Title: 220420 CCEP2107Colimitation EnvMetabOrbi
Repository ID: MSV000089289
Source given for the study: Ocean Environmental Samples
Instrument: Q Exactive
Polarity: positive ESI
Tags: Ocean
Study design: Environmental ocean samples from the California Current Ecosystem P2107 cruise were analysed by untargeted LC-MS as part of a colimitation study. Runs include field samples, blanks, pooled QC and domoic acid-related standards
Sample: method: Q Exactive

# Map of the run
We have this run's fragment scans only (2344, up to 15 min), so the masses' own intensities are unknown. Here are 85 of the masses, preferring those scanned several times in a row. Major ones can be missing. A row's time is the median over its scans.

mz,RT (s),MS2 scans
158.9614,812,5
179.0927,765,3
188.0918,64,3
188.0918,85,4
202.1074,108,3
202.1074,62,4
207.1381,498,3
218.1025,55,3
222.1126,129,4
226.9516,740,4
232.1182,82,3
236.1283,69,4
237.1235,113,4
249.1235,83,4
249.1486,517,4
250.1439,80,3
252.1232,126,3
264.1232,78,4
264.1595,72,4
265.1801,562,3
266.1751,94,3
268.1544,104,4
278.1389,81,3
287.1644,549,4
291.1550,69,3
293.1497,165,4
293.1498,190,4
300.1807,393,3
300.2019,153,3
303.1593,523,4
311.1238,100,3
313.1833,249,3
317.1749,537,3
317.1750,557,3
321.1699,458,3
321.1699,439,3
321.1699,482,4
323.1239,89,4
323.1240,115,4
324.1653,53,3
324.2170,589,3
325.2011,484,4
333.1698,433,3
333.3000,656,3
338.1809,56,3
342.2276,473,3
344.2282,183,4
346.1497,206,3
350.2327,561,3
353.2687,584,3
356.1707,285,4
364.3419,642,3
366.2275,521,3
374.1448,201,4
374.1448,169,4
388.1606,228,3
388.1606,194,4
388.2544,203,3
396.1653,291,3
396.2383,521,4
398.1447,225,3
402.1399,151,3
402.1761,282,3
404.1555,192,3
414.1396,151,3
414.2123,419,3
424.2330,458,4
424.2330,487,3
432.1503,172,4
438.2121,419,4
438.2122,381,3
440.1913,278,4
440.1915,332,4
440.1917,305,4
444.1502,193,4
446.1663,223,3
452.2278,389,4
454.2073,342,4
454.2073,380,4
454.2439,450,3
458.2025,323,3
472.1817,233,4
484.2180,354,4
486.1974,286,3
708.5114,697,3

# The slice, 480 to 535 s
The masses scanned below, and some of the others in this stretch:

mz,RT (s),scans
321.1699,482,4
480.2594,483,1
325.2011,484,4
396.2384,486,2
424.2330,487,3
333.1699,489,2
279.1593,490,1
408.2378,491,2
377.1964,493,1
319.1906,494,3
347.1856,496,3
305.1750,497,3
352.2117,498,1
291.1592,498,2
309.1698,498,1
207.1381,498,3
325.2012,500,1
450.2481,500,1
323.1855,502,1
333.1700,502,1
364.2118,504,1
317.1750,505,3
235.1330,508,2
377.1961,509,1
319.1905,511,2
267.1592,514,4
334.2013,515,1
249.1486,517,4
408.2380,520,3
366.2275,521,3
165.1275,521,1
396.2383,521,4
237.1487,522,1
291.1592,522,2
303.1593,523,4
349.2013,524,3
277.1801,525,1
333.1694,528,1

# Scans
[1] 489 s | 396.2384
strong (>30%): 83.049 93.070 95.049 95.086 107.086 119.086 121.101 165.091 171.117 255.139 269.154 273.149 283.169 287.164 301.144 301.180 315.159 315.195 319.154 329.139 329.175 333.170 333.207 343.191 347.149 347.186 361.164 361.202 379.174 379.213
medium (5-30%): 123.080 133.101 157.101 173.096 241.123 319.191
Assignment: Ion C21H34NO6+, likely [M+NH4]+ of C21H30O6; structure open. (p = 0.98).
Peaks:
  379.213 = C21H31O6+ (loss of NH3)
  361.202 = C21H29O5+ (loss of H2O + NH3)
  347.186 = C20H27O5+
  343.191 = C21H27O4+ (loss of 2 H2O + NH3)
  333.207 = C20H29O4+ (loss of CH5NO2)
  333.170 = C19H25O5+
  329.175 = C20H25O4+
  319.191 = C19H27O4+ (loss of C2H7NO2)
  319.154 = C18H23O5+
  315.195 = C20H27O3+
  315.159 = C19H23O4+
  301.180 = C19H25O3+
  301.144 = C18H21O4+
  287.164 = C18H23O3+
  283.169 = C19H23O2+
  269.154 = C18H21O2+
  173.096 = C12H13O+
  171.117 = C13H15+
  165.091 = C10H13O2+
  157.101 = C12H13+
  123.080 = C8H11O+
  119.086 = C9H11+
  107.086 = C8H11+
  95.086 = C7H11+
  95.049 = C6H7O+
  93.070 = C7H9+
  83.049 = C5H7O+

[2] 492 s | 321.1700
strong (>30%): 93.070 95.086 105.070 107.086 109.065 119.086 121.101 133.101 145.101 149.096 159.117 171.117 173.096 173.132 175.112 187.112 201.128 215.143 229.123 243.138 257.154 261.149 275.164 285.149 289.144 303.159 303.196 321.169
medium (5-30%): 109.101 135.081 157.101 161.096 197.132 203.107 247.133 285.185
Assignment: Ion C18H25O5+, likely [M+H]+ of C18H24O5; structure open. (p = 0.89).
Peaks:
  321.169 = C18H25O5+ (precursor)
  303.159 = C18H23O4+ (loss of H2O)
  289.144 = C17H21O4+ (loss of CH4O)
  285.149 = C18H21O3+ (loss of 2 H2O)
  275.164 = C17H23O3+ (loss of CH2O2)
  261.149 = C16H21O3+ (loss of C2H4O2)
  257.154 = C17H21O2+ (loss of CH2O2 + H2O)
  247.133 = C15H19O3+ (loss of C3H6O2)
  243.138 = C16H19O2+ (loss of C2H6O3)
  229.123 = C15H17O2+ (loss of C3H8O3)
  215.143 = C15H19O+ (loss of C3H6O4)
  203.107 = C13H15O2+ (loss of C5H10O3)
  201.128 = C14H17O+ (loss of C4H8O4)
  197.132 = C15H17+ (loss of C3H8O5)
  187.112 = C13H15O+ (loss of C5H10O4)
  175.112 = C12H15O+ (loss of C6H10O4)
  173.132 = C13H17+ (loss of C5H8O5)
  173.096 = C12H13O+ (loss of C6H12O4)
  171.117 = C13H15+ (loss of C5H10O5)
  161.096 = C11H13O+ (loss of C7H12O4)
  159.117 = C12H15+ (loss of C6H10O5)
  157.101 = C12H13+ (loss of C6H12O5)
  149.096 = C10H13O+ (loss of C8H12O4)
  119.086 = C9H11+
  109.101 = C8H13+
  109.065 = C7H9O+
  107.086 = C8H11+
  105.070 = C8H9+
  95.086 = C7H11+
  93.070 = C7H9+

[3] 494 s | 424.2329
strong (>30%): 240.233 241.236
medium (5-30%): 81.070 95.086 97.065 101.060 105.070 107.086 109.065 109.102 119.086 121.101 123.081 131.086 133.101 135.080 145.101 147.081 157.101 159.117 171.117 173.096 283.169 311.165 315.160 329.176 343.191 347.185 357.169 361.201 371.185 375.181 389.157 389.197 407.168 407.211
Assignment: Composition C22H34NO7+; not identified further. (p = 0.99).
Peaks:
  389.197 = C22H29O6+ (loss of H2O + NH3)
  375.181 = C21H27O6+
  371.185 = C22H27O5+ (loss of 2 H2O + NH3)
  361.201 = C21H29O5+ (loss of CH5NO2)
  357.169 = C21H25O5+
  347.185 = C20H27O5+ (loss of C2H7NO2)
  343.191 = C21H27O4+
  329.176 = C20H25O4+
  315.160 = C19H23O4+
  311.165 = C20H23O3+
  283.169 = C19H23O2+
  240.233 = C15H30NO+ (loss of C7H4O6)
  173.096 = C12H13O+
  171.117 = C13H15+
  159.117 = C12H15+
  157.101 = C12H13+
  147.081 = C10H11O+
  131.086 = C10H11+
  123.081 = C8H11O+
  119.086 = C9H11+
  109.102 = C8H13+
  109.065 = C7H9O+
  107.086 = C8H11+
  105.070 = C8H9+
  101.060 = C5H9O2+
  97.065 = C6H9O+
  95.086 = C7H11+
  81.070 = C6H9+

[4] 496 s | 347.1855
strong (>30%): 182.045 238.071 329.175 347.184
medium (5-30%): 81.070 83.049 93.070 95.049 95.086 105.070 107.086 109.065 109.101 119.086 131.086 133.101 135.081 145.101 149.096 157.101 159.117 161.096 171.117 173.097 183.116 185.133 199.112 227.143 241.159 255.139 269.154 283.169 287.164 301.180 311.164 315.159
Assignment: Composition C20H27O5+; not identified further. (p = 1.00).
Peaks:
  347.184 = C20H27O5+ (precursor)
  329.175 = C20H25O4+ (loss of H2O)
  315.159 = C19H23O4+ (loss of CH4O)
  311.164 = C20H23O3+ (loss of 2 H2O)
  301.180 = C19H25O3+ (loss of CH2O2)
  287.164 = C18H23O3+ (loss of C2H4O2)
  283.169 = C19H23O2+ (loss of CH2O2 + H2O)
  269.154 = C18H21O2+ (loss of C2H6O3)
  255.139 = C17H19O2+ (loss of C3H8O3)
  241.159 = C17H21O+ (loss of C3H6O4)
  227.143 = C16H19O+ (loss of C4H8O4)
  199.112 = C14H15O+ (loss of C6H12O4)
  185.133 = C14H17+ (loss of C6H10O5)
  183.116 = C14H15+ (loss of C6H12O5)
  173.097 = C12H13O+ (loss of C8H14O4)
  171.117 = C13H15+ (loss of C7H12O5)
  161.096 = C11H13O+ (loss of C9H14O4)
  159.117 = C12H15+ (loss of C8H12O5)
  157.101 = C12H13+ (loss of C8H14O5)
  149.096 = C10H13O+ (loss of C10H14O4)
  131.086 = C10H11+
  119.086 = C9H11+
  109.101 = C8H13+
  109.065 = C7H9O+
  107.086 = C8H11+
  105.070 = C8H9+
  95.086 = C7H11+
  95.049 = C6H7O+
  93.070 = C7H9+
  83.049 = C5H7O+
  81.070 = C6H9+

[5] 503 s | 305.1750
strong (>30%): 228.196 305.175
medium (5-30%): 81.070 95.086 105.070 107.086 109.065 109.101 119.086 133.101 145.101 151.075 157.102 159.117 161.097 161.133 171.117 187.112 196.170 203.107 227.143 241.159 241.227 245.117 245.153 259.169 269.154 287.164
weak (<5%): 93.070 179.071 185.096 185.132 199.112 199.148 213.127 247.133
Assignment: Composition C18H25O4+; not identified further. Much of the strong signal is not assigned to this ion.

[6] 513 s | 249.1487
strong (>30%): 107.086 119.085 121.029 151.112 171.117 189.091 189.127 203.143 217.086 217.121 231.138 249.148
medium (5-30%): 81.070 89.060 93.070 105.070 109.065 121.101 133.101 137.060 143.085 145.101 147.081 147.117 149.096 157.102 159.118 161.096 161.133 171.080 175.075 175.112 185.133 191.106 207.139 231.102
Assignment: Ion C15H21O3+, likely [M+H]+ of C15H20O3; structure open. (p = 0.83).
Peaks:
  249.148 = C15H21O3+ (precursor)
  231.138 = C15H19O2+ (loss of H2O)
  207.139 = C13H19O2+ (loss of C2H2O)
  203.143 = C14H19O+ (loss of CH2O2)
  191.106 = C12H15O2+ (loss of C3H6O)
  189.127 = C13H17O+ (loss of C2H4O2)
  189.091 = C12H13O2+ (loss of C3H8O)
  185.133 = C14H17+ (loss of CH2O2 + H2O)
  175.112 = C12H15O+ (loss of C3H6O2)
  175.075 = C11H11O2+ (loss of C4H10O)
  171.117 = C13H15+ (loss of C2H6O3)
  171.080 = C12H11O+
  161.133 = C12H17+ (loss of C3H4O3)
  161.096 = C11H13O+ (loss of C4H8O2)
  159.118 = C12H15+ (loss of C3H6O3)
  157.102 = C12H13+ (loss of C3H8O3)
  151.112 = C10H15O+ (loss of C5H6O2)
  149.096 = C10H13O+ (loss of C5H8O2)
  147.117 = C11H15+ (loss of C4H6O3)
  147.081 = C10H11O+ (loss of C5H10O2)
  143.085 = C11H11+ (loss of C4H10O3)
  137.060 = C8H9O2+ (loss of C7H12O)
  121.029 = C7H5O2+ (loss of C8H16O)
  119.085 = C9H11+ (loss of C6H10O3)
  109.065 = C7H9O+ (loss of C8H12O2)
  107.086 = C8H11+ (loss of C7H10O3)
  105.070 = C8H9+ (loss of C7H12O3)
  93.070 = C7H9+ (loss of C8H12O3)
  81.070 = C6H9+ (loss of C9H12O3)

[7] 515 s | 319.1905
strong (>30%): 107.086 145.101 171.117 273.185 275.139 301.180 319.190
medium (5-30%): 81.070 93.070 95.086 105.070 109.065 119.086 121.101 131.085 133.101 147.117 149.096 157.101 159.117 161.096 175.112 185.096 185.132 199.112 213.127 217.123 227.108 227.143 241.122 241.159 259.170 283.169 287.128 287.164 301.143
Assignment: Composition C19H27O4+; not identified further. (p = 1.00).
Peaks:
  319.190 = C19H27O4+ (precursor)
  301.180 = C19H25O3+ (loss of H2O)
  287.164 = C18H23O3+ (loss of CH4O)
  283.169 = C19H23O2+ (loss of 2 H2O)
  273.185 = C18H25O2+ (loss of CH2O2)
  259.170 = C17H23O2+ (loss of C2H4O2)
  241.159 = C17H21O+ (loss of C2H6O3)
  241.122 = C16H17O2+
  227.143 = C16H19O+ (loss of C3H8O3)
  217.123 = C14H17O2+ (loss of C5H10O2)
  213.127 = C15H17O+ (loss of C4H10O3)
  199.112 = C14H15O+ (loss of C5H12O3)
  185.132 = C14H17+ (loss of C5H10O4)
  185.096 = C13H13O+ (loss of C6H14O3)
  175.112 = C12H15O+ (loss of C7H12O3)
  171.117 = C13H15+ (loss of C6H12O4)
  161.096 = C11H13O+ (loss of C8H14O3)
  159.117 = C12H15+ (loss of C7H12O4)
  157.101 = C12H13+ (loss of C7H14O4)
  149.096 = C10H13O+ (loss of C9H14O3)
  147.117 = C11H15+ (loss of C8H12O4)
  131.085 = C10H11+ (loss of C9H16O4)
  119.086 = C9H11+
  109.065 = C7H9O+
  107.086 = C8H11+
  105.070 = C8H9+
  95.086 = C7H11+
  93.070 = C7H9+
  81.070 = C6H9+

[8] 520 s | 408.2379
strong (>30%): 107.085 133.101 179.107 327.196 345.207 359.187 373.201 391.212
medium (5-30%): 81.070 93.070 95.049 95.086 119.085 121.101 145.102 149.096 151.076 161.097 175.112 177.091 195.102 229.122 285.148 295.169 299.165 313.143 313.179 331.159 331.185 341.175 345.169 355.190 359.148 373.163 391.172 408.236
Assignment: Ion C22H34NO6+, likely [M+NH4]+ of C22H30O6; structure open. (p = 0.96).
Peaks:
  408.236 = C22H34NO6+ (precursor)
  391.212 = C22H31O6+ (loss of NH3)
  373.201 = C22H29O5+ (loss of H2O + NH3)
  355.190 = C22H27O4+ (loss of 2 H2O + NH3)
  345.207 = C21H29O4+ (loss of CH5NO2)
  341.175 = C21H25O4+
  327.196 = C21H27O3+
  313.179 = C20H25O3+
  313.143 = C19H21O4+
  299.165 = C19H23O3+
  295.169 = C20H23O2+
  229.122 = C15H17O2+ (loss of C7H17NO4)
  195.102 = C11H15O3+
  179.107 = C11H15O2+
  177.091 = C11H13O2+
  175.112 = C12H15O+
  161.097 = C11H13O+
  151.076 = C9H11O2+
  149.096 = C10H13O+
  119.085 = C9H11+
  107.085 = C8H11+
  95.086 = C7H11+
  95.049 = C6H7O+
  93.070 = C7H9+
  81.070 = C6H9+

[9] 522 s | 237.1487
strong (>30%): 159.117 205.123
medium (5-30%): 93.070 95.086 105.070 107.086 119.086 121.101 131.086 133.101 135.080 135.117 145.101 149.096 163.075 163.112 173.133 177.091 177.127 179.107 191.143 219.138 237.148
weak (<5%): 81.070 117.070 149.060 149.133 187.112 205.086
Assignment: Ion C14H21O3+, likely [M+H]+ of C14H20O3; structure open. (p = 0.90).
Peaks:
  237.148 = C14H21O3+ (precursor)
  219.138 = C14H19O2+ (loss of H2O)
  205.123 = C13H17O2+ (loss of CH4O)
  191.143 = C13H19O+ (loss of CH2O2)
  187.112 = C13H15O+
  179.107 = C11H15O2+ (loss of C3H6O)
  177.127 = C12H17O+ (loss of C2H4O2)
  177.091 = C11H13O2+ (loss of C3H8O)
  173.133 = C13H17+ (loss of CH2O2 + H2O)
  163.112 = C11H15O+ (loss of C3H6O2)
  163.075 = C10H11O2+ (loss of C4H10O)
  159.117 = C12H15+ (loss of C2H6O3)
  149.133 = C11H17+ (loss of C3H4O3)
  149.096 = C10H13O+ (loss of C4H8O2)
  149.060 = C9H9O2+ (loss of C5H12O)
  135.117 = C10H15+ (loss of C4H6O3)
  131.086 = C10H11+ (loss of C4H10O3)
  119.086 = C9H11+ (loss of C5H10O3)
  117.070 = C9H9+ (loss of C5H12O3)
  107.086 = C8H11+ (loss of C6H10O3)
  105.070 = C8H9+ (loss of C6H12O3)
  95.086 = C7H11+ (loss of C7H10O3)
  93.070 = C7H9+ (loss of C7H12O3)
  81.070 = C6H9+ (loss of C8H12O3)

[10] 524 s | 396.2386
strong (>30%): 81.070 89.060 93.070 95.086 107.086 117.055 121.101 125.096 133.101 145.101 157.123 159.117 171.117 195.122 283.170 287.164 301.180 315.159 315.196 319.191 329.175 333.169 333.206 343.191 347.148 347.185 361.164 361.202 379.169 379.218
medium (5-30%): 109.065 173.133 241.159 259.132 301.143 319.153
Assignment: Ion C21H34NO6+, likely [M+NH4]+ of C21H30O6; structure open. (p = 0.96).
Peaks:
  361.202 = C21H29O5+ (loss of H2O + NH3)
  347.185 = C20H27O5+
  343.191 = C21H27O4+ (loss of 2 H2O + NH3)
  333.206 = C20H29O4+ (loss of CH5NO2)
  333.169 = C19H25O5+
  329.175 = C20H25O4+
  319.191 = C19H27O4+ (loss of C2H7NO2)
  319.153 = C18H23O5+
  315.196 = C20H27O3+
  315.159 = C19H23O4+
  301.180 = C19H25O3+
  301.143 = C18H21O4+
  287.164 = C18H23O3+
  283.170 = C19H23O2+
  195.122 = C8H19O5+
  173.133 = C13H17+
  171.117 = C13H15+
  159.117 = C12H15+
  157.123 = C9H17O2+
  125.096 = C8H13O+
  117.055 = C5H9O3+
  109.065 = C7H9O+
  107.086 = C8H11+
  95.086 = C7H11+
  93.070 = C7H9+
  81.070 = C6H9+

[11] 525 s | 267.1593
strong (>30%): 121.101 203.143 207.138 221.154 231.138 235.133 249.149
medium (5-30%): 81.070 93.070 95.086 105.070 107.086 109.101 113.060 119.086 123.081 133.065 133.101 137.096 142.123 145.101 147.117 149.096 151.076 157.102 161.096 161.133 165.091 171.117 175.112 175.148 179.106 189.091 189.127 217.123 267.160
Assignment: Composition C15H23O4+; not identified further. (p = 1.00).
Peaks:
  267.160 = C15H23O4+ (precursor)
  249.149 = C15H21O3+ (loss of H2O)
  235.133 = C14H19O3+ (loss of CH4O)
  231.138 = C15H19O2+ (loss of 2 H2O)
  221.154 = C14H21O2+ (loss of CH2O2)
  217.123 = C14H17O2+
  207.138 = C13H19O2+ (loss of C2H4O2)
  203.143 = C14H19O+ (loss of CH2O2 + H2O)
  189.127 = C13H17O+ (loss of C2H6O3)
  189.091 = C12H13O2+
  179.106 = C11H15O2+ (loss of C4H8O2)
  175.148 = C13H19+ (loss of C2H4O4)
  175.112 = C12H15O+ (loss of C3H8O3)
  171.117 = C13H15+
  165.091 = C10H13O2+ (loss of C5H10O2)
  161.133 = C12H17+ (loss of C3H6O4)
  161.096 = C11H13O+ (loss of C4H10O3)
  157.102 = C12H13+
  151.076 = C9H11O2+ (loss of C6H12O2)
  149.096 = C10H13O+ (loss of C5H10O3)
  147.117 = C11H15+ (loss of C4H8O4)
  137.096 = C9H13O+ (loss of C6H10O3)
  133.065 = C9H9O+ (loss of C6H14O3)
  123.081 = C8H11O+ (loss of C7H12O3)
  119.086 = C9H11+ (loss of C6H12O4)
  113.060 = C6H9O2+ (loss of C9H14O2)
  109.101 = C8H13+ (loss of C7H10O4)
  107.086 = C8H11+ (loss of C7H12O4)
  105.070 = C8H9+ (loss of C7H14O4)
  95.086 = C7H11+ (loss of C8H12O4)
  93.070 = C7H9+ (loss of C8H14O4)
  81.070 = C6H9+ (loss of C9H14O4)

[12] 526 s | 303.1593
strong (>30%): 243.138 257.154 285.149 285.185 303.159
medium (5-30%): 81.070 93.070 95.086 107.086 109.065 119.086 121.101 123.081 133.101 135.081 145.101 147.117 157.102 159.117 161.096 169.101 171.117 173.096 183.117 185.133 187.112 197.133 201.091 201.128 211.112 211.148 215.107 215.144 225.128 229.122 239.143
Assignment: Composition C18H23O4+; not identified further. (p = 1.00).
Peaks:
  303.159 = C18H23O4+ (precursor)
  285.149 = C18H21O3+ (loss of H2O)
  257.154 = C17H21O2+ (loss of CH2O2)
  243.138 = C16H19O2+ (loss of C2H4O2)
  239.143 = C17H19O+ (loss of CH2O2 + H2O)
  229.122 = C15H17O2+ (loss of C3H6O2)
  225.128 = C16H17O+ (loss of C2H6O3)
  215.144 = C15H19O+ (loss of C3H4O3)
  215.107 = C14H15O2+ (loss of C4H8O2)
  211.148 = C16H19+ (loss of C2H4O4)
  211.112 = C15H15O+ (loss of C3H8O3)
  201.128 = C14H17O+ (loss of C4H6O3)
  201.091 = C13H13O2+ (loss of C5H10O2)
  197.133 = C15H17+ (loss of C3H6O4)
  187.112 = C13H15O+ (loss of C5H8O3)
  185.133 = C14H17+ (loss of C4H6O4)
  183.117 = C14H15+ (loss of C4H8O4)
  173.096 = C12H13O+ (loss of C6H10O3)
  171.117 = C13H15+ (loss of C5H8O4)
  169.101 = C13H13+ (loss of C5H10O4)
  161.096 = C11H13O+ (loss of C7H10O3)
  159.117 = C12H15+ (loss of C6H8O4)
  157.102 = C12H13+ (loss of C6H10O4)
  147.117 = C11H15+ (loss of C7H8O4)
  123.081 = C8H11O+ (loss of C10H12O3)
  119.086 = C9H11+ (loss of C9H12O4)
  109.065 = C7H9O+ (loss of C11H14O3)
  107.086 = C8H11+ (loss of C10H12O4)
  95.086 = C7H11+
  93.070 = C7H9+
  81.070 = C6H9+

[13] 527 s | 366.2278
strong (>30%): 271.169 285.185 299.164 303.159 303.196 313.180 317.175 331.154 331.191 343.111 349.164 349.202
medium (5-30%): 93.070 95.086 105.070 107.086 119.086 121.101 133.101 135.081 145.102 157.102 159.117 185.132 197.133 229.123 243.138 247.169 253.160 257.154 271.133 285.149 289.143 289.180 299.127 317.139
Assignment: Ion C20H32NO5+, likely [M+NH4]+ of C20H28O5; structure open. (p = 0.97).
Peaks:
  349.202 = C20H29O5+ (loss of NH3)
  331.191 = C20H27O4+ (loss of H2O + NH3)
  317.175 = C19H25O4+
  313.180 = C20H25O3+ (loss of 2 H2O + NH3)
  303.196 = C19H27O3+ (loss of CH5NO2)
  303.159 = C18H23O4+
  299.164 = C19H23O3+
  289.180 = C18H25O3+ (loss of C2H7NO2)
  289.143 = C17H21O4+
  285.185 = C19H25O2+
  285.149 = C18H21O3+
  271.169 = C18H23O2+
  271.133 = C17H19O3+
  257.154 = C17H21O2+
  247.169 = C16H23O2+ (loss of C4H9NO3)
  197.133 = C15H17+
  185.132 = C14H17+ (loss of C6H15NO5)
  159.117 = C12H15+
  157.102 = C12H13+
  119.086 = C9H11+
  107.086 = C8H11+
  105.070 = C8H9+
  95.086 = C7H11+
  93.070 = C7H9+

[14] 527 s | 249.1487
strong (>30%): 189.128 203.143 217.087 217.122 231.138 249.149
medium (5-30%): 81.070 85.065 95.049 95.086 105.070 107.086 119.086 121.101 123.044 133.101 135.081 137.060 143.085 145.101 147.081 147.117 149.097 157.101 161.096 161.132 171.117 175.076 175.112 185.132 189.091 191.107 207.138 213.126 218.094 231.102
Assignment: Composition C15H21O3+; not identified further. (p = 1.00).
Peaks:
  249.149 = C15H21O3+ (precursor)
  231.138 = C15H19O2+ (loss of H2O)
  217.122 = C14H17O2+ (loss of CH4O)
  207.138 = C13H19O2+ (loss of C2H2O)
  203.143 = C14H19O+ (loss of CH2O2)
  191.107 = C12H15O2+ (loss of C3H6O)
  189.128 = C13H17O+ (loss of C2H4O2)
  189.091 = C12H13O2+ (loss of C3H8O)
  185.132 = C14H17+ (loss of CH2O2 + H2O)
  175.112 = C12H15O+ (loss of C3H6O2)
  175.076 = C11H11O2+ (loss of C4H10O)
  171.117 = C13H15+ (loss of C2H6O3)
  161.132 = C12H17+ (loss of C3H4O3)
  161.096 = C11H13O+ (loss of C4H8O2)
  157.101 = C12H13+ (loss of C3H8O3)
  149.097 = C10H13O+ (loss of C5H8O2)
  147.117 = C11H15+ (loss of C4H6O3)
  147.081 = C10H11O+ (loss of C5H10O2)
  143.085 = C11H11+ (loss of C4H10O3)
  137.060 = C8H9O2+ (loss of C7H12O)
  123.044 = C7H7O2+ (loss of C8H14O)
  119.086 = C9H11+ (loss of C6H10O3)
  107.086 = C8H11+ (loss of C7H10O3)
  105.070 = C8H9+ (loss of C7H12O3)
  95.086 = C7H11+ (loss of C8H10O3)
  95.049 = C6H7O+ (loss of C9H14O2)
  85.065 = C5H9O+ (loss of C10H12O2)
  81.070 = C6H9+ (loss of C9H12O3)

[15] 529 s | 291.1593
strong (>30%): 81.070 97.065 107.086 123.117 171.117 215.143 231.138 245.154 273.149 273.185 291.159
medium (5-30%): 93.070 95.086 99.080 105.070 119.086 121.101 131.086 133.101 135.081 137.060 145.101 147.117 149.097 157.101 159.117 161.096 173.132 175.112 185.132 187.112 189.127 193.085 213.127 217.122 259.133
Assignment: Composition C17H23O4+; not identified further. (p = 1.00).
Peaks:
  291.159 = C17H23O4+ (precursor)
  273.149 = C17H21O3+ (loss of H2O)
  259.133 = C16H19O3+ (loss of CH4O)
  245.154 = C16H21O2+ (loss of CH2O2)
  231.138 = C15H19O2+ (loss of C2H4O2)
  217.122 = C14H17O2+ (loss of C3H6O2)
  215.143 = C15H19O+ (loss of C2H4O3)
  213.127 = C15H17O+ (loss of C2H6O3)
  193.085 = C11H13O3+ (loss of C6H10O)
  189.127 = C13H17O+ (loss of C4H6O3)
  187.112 = C13H15O+ (loss of C4H8O3)
  185.132 = C14H17+ (loss of C3H6O4)
  175.112 = C12H15O+ (loss of C5H8O3)
  173.132 = C13H17+ (loss of C4H6O4)
  171.117 = C13H15+ (loss of C4H8O4)
  161.096 = C11H13O+ (loss of C6H10O3)
  159.117 = C12H15+ (loss of C5H8O4)
  157.101 = C12H13+ (loss of C5H10O4)
  149.097 = C10H13O+ (loss of C7H10O3)
  147.117 = C11H15+ (loss of C6H8O4)
  137.060 = C8H9O2+ (loss of C9H14O2)
  131.086 = C10H11+ (loss of C7H12O4)
  123.117 = C9H15+ (loss of C8H8O4)
  119.086 = C9H11+ (loss of C8H12O4)
  107.086 = C8H11+ (loss of C9H12O4)
  105.070 = C8H9+ (loss of C9H14O4)
  99.080 = C6H11O+ (loss of C11H12O3)
  97.065 = C6H9O+ (loss of C11H14O3)
  95.086 = C7H11+ (loss of C10H12O4)
  93.070 = C7H9+ (loss of C10H14O4)
  81.070 = C6H9+

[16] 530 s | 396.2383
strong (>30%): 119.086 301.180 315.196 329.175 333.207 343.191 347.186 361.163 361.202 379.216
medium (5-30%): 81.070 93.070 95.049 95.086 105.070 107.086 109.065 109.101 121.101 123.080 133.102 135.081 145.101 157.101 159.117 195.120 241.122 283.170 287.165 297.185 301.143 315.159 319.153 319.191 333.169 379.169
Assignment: Ion C21H34NO6+, likely [M+NH4]+ of C21H30O6; structure open. (p = 0.98).
Peaks:
  361.202 = C21H29O5+ (loss of H2O + NH3)
  347.186 = C20H27O5+
  343.191 = C21H27O4+ (loss of 2 H2O + NH3)
  333.207 = C20H29O4+ (loss of CH5NO2)
  333.169 = C19H25O5+
  329.175 = C20H25O4+
  319.191 = C19H27O4+ (loss of C2H7NO2)
  319.153 = C18H23O5+
  315.196 = C20H27O3+
  315.159 = C19H23O4+
  301.180 = C19H25O3+
  301.143 = C18H21O4+
  297.185 = C20H25O2+
  287.165 = C18H23O3+
  283.170 = C19H23O2+
  159.117 = C12H15+
  157.101 = C12H13+
  123.080 = C8H11O+
  119.086 = C9H11+
  109.101 = C8H13+
  109.065 = C7H9O+
  107.086 = C8H11+
  105.070 = C8H9+
  95.086 = C7H11+
  95.049 = C6H7O+
  93.070 = C7H9+
  81.070 = C6H9+

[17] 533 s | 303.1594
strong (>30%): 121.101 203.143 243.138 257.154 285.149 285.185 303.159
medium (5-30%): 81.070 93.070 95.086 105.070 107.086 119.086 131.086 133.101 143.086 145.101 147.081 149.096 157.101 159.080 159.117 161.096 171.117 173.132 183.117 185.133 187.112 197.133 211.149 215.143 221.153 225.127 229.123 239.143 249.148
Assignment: Composition C18H23O4+; not identified further. (p = 1.00).
Peaks:
  303.159 = C18H23O4+ (precursor)
  285.149 = C18H21O3+ (loss of H2O)
  257.154 = C17H21O2+ (loss of CH2O2)
  249.148 = C15H21O3+ (loss of C3H2O)
  243.138 = C16H19O2+ (loss of C2H4O2)
  239.143 = C17H19O+ (loss of CH2O2 + H2O)
  229.123 = C15H17O2+ (loss of C3H6O2)
  225.127 = C16H17O+ (loss of C2H6O3)
  221.153 = C14H21O2+ (loss of C4H2O2)
  215.143 = C15H19O+ (loss of C3H4O3)
  211.149 = C16H19+ (loss of C2H4O4)
  203.143 = C14H19O+ (loss of C4H4O3)
  197.133 = C15H17+ (loss of C3H6O4)
  187.112 = C13H15O+ (loss of C5H8O3)
  185.133 = C14H17+ (loss of C4H6O4)
  183.117 = C14H15+ (loss of C4H8O4)
  173.132 = C13H17+ (loss of C5H6O4)
  171.117 = C13H15+ (loss of C5H8O4)
  161.096 = C11H13O+ (loss of C7H10O3)
  159.117 = C12H15+ (loss of C6H8O4)
  159.080 = C11H11O+ (loss of C7H12O3)
  157.101 = C12H13+ (loss of C6H10O4)
  149.096 = C10H13O+ (loss of C8H10O3)
  147.081 = C10H11O+ (loss of C8H12O3)
  143.086 = C11H11+ (loss of C7H12O4)
  131.086 = C10H11+ (loss of C8H12O4)
  119.086 = C9H11+ (loss of C9H12O4)
  107.086 = C8H11+ (loss of C10H12O4)
  105.070 = C8H9+ (loss of C10H14O4)
  95.086 = C7H11+
  93.070 = C7H9+
  81.070 = C6H9+

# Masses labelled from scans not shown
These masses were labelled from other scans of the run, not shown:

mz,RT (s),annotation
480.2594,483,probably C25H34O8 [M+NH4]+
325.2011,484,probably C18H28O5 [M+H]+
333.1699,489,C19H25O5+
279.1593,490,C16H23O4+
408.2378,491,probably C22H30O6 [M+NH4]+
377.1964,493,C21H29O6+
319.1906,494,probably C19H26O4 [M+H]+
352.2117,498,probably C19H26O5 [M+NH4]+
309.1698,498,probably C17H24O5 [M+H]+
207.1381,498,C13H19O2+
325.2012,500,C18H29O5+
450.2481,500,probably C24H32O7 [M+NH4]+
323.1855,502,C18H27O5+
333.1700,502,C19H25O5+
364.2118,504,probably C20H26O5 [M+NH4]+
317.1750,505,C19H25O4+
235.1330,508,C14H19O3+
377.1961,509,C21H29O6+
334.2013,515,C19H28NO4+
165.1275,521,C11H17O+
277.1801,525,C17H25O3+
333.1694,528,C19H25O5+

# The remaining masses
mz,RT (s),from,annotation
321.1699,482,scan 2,probably C18H24O5 [M+H]+
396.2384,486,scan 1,probably C21H30O6 [M+NH4]+
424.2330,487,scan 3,C22H34NO7+
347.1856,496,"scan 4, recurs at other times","C20H27O5+ (perhaps background, or a peak's tail)"
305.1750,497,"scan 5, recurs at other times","probably C18H25O4+ (the spectrum may be mixed) (perhaps background, or a peak's tail)"
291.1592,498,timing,probably [M+H-H2O]+ of the molecule that gives 309.1698 (C17H24O5)
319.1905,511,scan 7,C19H27O4+
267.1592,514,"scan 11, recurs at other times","C15H23O4+ (perhaps background, or a peak's tail)"
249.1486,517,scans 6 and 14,probably C15H20O3 [M+H]+
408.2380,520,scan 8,probably C22H30O6 [M+NH4]+
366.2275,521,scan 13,probably C20H28O5 [M+NH4]+
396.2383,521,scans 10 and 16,probably C21H30O6 [M+NH4]+
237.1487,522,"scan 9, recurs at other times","probably C14H20O3 [M+H]+ (perhaps background, or a peak's tail)"
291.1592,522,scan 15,C17H23O4+
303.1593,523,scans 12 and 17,C18H23O4+
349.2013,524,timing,probably [M+H]+ of the molecule that gives 366.2275 (C20H28O5)

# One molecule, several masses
- At 498 s, 2 masses probably come from one molecule, C17H24O5: 309.1698 [M+H]+ and 291.1592 [M+H-H2O]+.
- At 521 s, 2 masses probably come from one molecule, C20H28O5: 366.2275 [M+NH4]+ and 349.2013 [M+H]+.